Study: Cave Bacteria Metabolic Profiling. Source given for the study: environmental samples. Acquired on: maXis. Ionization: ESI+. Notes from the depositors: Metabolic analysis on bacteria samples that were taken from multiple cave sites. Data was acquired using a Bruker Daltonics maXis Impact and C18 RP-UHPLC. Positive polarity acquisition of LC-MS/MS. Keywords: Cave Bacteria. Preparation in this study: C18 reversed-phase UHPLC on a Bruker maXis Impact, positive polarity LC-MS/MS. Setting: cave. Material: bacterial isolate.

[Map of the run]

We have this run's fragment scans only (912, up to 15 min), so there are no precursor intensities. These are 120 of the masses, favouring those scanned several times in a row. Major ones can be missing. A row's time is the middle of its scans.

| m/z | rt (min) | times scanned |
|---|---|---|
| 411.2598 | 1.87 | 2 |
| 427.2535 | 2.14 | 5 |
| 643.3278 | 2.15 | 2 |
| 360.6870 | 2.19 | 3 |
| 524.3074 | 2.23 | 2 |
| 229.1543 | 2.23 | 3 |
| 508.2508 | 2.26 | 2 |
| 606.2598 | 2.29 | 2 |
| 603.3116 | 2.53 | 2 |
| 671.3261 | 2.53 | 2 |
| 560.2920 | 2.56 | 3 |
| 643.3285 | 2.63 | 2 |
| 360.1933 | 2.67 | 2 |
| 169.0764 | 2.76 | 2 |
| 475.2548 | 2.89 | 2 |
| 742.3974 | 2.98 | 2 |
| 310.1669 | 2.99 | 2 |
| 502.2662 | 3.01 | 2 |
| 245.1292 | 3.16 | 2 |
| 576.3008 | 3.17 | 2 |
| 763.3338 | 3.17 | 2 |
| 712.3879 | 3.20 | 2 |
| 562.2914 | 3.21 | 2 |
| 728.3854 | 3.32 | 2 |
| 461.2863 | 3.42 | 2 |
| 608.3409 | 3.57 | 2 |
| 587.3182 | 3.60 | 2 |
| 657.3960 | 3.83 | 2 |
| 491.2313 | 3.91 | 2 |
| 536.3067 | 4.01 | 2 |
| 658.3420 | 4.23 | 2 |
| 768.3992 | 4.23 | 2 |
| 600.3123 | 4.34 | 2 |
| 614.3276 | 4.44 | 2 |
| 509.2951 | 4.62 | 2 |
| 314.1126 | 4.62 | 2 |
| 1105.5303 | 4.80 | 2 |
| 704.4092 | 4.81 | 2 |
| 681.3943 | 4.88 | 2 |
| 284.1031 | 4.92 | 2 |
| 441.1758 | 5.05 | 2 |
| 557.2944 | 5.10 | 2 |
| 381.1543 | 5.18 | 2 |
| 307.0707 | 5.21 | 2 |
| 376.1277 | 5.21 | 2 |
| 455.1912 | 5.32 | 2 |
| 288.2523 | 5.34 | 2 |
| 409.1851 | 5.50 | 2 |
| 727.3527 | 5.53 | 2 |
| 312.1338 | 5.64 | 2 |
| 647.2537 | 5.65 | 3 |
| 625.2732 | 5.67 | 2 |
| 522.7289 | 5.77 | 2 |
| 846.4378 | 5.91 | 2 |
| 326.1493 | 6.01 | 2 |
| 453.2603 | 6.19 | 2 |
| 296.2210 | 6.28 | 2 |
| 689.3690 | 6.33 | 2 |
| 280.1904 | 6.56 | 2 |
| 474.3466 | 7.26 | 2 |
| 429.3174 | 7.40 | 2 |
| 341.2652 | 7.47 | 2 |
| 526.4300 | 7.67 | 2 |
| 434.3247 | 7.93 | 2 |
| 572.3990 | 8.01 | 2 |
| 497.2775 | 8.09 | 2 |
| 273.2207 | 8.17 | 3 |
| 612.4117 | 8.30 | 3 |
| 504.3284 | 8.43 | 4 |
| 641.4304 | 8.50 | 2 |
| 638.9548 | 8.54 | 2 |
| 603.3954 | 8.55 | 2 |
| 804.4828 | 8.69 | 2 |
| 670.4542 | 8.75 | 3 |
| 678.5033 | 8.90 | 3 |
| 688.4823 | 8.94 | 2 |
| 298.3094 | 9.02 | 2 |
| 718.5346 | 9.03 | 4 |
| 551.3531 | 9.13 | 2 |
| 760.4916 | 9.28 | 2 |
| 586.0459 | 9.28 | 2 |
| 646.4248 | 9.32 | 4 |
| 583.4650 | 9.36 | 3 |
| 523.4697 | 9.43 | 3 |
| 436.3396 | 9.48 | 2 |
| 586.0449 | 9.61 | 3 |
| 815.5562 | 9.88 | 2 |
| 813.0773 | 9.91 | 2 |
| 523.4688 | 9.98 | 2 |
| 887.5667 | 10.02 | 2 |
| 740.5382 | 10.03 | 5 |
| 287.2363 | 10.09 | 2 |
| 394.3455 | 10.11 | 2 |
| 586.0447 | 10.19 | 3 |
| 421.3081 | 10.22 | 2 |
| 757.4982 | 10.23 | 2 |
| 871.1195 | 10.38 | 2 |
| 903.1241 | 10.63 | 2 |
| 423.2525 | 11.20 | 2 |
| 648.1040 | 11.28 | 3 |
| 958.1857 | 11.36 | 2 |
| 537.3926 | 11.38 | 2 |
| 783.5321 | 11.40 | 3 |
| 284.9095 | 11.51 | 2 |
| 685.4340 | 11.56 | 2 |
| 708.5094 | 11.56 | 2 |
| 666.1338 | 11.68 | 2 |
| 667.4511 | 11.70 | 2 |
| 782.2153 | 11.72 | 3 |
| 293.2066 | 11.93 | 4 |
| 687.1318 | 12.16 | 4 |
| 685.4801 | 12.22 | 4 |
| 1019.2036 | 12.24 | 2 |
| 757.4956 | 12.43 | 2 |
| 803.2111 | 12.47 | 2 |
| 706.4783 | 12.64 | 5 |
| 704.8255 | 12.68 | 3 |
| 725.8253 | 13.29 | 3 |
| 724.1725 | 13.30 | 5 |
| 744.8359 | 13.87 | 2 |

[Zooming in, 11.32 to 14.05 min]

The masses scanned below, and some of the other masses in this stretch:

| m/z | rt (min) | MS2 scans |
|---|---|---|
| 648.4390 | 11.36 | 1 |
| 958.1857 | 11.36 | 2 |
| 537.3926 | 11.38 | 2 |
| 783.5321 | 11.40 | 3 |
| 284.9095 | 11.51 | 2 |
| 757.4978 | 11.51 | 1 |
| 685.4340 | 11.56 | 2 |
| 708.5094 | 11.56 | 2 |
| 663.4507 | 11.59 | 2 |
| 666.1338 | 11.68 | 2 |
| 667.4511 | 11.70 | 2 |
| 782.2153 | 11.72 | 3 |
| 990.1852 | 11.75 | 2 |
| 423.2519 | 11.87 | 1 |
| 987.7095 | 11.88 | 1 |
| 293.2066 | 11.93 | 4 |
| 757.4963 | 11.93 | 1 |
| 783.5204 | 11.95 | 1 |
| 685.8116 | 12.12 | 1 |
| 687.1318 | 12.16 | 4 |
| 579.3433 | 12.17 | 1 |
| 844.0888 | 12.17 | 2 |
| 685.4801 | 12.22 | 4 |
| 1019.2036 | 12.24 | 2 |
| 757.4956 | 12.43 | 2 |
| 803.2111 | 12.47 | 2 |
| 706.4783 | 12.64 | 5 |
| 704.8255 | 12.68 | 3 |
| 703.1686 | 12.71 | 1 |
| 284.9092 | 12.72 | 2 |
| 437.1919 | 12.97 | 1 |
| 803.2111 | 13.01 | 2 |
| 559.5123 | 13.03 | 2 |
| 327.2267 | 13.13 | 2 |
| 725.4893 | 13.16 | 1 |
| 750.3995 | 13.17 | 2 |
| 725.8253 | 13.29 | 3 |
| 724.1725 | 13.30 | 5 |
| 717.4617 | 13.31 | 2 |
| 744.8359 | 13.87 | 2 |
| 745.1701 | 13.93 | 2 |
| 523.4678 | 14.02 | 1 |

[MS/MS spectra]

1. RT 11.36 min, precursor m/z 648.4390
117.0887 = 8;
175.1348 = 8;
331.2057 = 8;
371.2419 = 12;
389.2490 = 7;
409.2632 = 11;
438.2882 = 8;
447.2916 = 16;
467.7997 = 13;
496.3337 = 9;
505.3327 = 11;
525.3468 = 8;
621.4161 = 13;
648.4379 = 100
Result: Unknown.

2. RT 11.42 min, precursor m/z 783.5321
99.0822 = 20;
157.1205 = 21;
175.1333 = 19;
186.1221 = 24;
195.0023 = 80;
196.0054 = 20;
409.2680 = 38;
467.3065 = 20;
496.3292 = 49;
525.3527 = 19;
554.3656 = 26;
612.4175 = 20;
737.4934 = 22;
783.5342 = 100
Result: Losses from the precursor: C2H6O to 737.4934. Low-mass fragments fit 99.0822 C6H11O+.

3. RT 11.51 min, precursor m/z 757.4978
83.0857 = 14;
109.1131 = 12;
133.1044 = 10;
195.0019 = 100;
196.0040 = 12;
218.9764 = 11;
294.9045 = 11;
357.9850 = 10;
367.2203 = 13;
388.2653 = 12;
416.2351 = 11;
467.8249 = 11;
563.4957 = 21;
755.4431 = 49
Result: Tentative composition C39H75NaO10P+.
Assigned peaks: 83.0857: C6H11+

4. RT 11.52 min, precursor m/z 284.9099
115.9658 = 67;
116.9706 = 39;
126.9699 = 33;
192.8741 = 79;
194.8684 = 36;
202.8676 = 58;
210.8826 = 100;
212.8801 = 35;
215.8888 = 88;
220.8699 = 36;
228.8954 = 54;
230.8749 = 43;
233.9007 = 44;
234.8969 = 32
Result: Likely inorganic or metal-containing ion. (p = 0.80)

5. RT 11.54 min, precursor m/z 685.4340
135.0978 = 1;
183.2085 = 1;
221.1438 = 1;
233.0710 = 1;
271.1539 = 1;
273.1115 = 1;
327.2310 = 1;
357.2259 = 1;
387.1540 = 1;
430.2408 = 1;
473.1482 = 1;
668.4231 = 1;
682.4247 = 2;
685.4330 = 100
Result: Tentative composition C42H63NaO4P+. This ion alone may not settle the call.

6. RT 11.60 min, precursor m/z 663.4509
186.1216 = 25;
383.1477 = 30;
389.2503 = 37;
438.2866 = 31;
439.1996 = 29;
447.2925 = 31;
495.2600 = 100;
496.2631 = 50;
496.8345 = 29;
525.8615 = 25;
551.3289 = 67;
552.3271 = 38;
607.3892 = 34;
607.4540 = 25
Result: The ion is C42H64O4P+. Much of the strong signal is not assigned to this ion.

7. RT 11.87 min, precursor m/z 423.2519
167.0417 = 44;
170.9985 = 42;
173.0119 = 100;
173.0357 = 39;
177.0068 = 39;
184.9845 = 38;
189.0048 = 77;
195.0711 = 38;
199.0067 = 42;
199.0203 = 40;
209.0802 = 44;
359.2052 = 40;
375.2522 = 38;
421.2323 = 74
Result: Losses from the precursor: CH4S to 375.2522.

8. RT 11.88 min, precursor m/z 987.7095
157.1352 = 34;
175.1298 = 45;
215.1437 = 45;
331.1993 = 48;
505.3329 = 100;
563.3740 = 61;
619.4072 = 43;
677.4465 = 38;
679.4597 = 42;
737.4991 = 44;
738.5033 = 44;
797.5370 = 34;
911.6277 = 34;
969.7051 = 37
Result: Losses from the precursor: H2O to 969.7051. Low-mass fragments fit 157.1352 C8H17N2O+.

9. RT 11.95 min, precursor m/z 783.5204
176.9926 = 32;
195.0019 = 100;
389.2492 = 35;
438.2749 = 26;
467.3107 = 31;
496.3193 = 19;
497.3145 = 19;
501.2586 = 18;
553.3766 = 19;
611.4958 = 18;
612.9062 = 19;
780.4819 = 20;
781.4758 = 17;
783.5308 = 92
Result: Tentative composition C41H77NaO10P+. A better scan would help confirm this. (p = 0.67).
Assigned peaks: 176.9926: C3H7NaO5P+; 467.3107: C23H48O7P+

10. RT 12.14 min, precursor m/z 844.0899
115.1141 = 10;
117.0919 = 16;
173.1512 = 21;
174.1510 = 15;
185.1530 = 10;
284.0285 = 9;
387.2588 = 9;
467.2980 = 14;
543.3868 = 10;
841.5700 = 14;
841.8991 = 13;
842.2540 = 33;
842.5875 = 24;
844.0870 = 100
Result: Low-mass fragments fit 174.1510 C9H20NO2+.

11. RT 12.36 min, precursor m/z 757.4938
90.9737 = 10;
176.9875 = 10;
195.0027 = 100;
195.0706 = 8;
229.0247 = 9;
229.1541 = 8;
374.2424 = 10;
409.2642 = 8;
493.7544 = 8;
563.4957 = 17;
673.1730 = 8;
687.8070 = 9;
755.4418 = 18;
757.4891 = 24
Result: Tentative composition C39H75NaO10P+.
Assigned peaks: 195.0027: C3H9NaO6P+; 229.1541: C14H22NaO+

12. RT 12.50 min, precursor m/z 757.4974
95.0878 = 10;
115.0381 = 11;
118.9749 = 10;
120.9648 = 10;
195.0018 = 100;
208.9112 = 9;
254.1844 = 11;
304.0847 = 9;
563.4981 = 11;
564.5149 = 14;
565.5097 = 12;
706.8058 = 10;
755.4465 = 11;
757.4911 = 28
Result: Tentative composition C39H75NaO10P+. (p = 0.65)

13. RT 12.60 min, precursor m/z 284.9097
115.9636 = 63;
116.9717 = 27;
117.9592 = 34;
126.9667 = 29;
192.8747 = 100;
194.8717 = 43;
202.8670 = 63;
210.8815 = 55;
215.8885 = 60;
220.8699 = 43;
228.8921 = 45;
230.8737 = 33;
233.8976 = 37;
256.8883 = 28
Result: Likely inorganic or metal-containing ion. (p = 0.80)

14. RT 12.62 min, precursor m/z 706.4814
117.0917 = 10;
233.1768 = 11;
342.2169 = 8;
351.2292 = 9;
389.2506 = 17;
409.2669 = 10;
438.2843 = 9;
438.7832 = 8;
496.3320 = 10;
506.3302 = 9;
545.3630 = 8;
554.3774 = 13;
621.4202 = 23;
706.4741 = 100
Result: Candidate ion formulas, none certain: C40H69NO7P+, score 0.26.

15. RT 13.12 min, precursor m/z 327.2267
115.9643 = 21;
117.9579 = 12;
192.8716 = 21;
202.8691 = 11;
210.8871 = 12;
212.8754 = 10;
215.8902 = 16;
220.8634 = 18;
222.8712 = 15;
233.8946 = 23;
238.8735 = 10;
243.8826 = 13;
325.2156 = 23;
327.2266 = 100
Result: Not annotated.

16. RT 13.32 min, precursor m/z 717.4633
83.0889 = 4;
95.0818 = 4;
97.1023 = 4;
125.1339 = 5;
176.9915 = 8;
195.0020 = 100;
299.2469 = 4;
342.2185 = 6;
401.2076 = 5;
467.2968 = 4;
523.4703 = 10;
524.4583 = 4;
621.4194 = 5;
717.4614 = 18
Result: Tentative composition C36H71NaO10P+. (p = 0.58).
Assigned peaks: 97.1023: C7H13+; 125.1339: C9H17+; 176.9915: C3H7NaO5P+; 195.0020: C3H9NaO6P+; 401.2076: C18H35NaO6P+; 467.2968: C24H44NaO7+; 717.4614: C36H71NaO10P+ (precursor)

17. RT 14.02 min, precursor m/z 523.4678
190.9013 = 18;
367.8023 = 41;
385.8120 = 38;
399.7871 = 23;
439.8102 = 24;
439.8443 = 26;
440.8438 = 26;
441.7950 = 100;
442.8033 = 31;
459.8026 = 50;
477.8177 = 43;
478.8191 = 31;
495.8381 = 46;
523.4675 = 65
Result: Not annotated.

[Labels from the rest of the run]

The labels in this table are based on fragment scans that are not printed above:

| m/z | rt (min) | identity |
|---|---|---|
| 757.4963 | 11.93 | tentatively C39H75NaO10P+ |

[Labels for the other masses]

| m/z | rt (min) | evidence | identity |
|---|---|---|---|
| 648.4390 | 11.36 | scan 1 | not assigned |
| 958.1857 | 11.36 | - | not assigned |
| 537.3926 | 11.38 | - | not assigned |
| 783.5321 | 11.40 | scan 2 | not assigned |
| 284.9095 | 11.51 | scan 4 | probably an inorganic or metal-containing ion |
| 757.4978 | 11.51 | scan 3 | tentatively C39H75NaO10P+ |
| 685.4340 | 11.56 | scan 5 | tentatively C42H63NaO4P+ |
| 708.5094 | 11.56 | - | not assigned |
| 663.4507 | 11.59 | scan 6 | probably C42H64O4P+ (the spectrum may be mixed) |
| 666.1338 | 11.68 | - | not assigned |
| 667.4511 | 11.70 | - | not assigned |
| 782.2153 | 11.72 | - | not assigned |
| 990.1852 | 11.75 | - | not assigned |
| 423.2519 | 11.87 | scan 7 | not assigned |
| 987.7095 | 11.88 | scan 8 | not assigned |
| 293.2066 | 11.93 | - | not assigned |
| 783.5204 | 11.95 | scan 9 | tentatively C41H77NaO10P+ |
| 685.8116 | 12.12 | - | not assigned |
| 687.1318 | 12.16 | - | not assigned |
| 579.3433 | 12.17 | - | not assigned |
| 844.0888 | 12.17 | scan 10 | not assigned |
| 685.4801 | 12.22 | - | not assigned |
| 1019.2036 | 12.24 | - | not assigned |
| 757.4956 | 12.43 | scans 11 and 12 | tentatively C39H75NaO10P+ |
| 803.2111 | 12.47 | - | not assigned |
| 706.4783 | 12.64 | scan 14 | not assigned |
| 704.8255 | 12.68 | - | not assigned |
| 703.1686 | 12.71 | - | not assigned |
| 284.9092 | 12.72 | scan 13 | probably an inorganic or metal-containing ion |
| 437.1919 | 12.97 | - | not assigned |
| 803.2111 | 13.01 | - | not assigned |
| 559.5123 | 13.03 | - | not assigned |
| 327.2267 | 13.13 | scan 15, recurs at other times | not assigned (perhaps background, or a peak's tail) |
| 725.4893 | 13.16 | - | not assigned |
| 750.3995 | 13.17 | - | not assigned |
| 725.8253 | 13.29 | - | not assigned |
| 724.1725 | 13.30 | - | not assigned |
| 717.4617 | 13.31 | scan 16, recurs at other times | tentatively C36H71NaO10P+ (perhaps background, or a peak's tail) |
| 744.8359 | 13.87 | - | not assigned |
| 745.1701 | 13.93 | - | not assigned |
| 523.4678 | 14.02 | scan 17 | not assigned |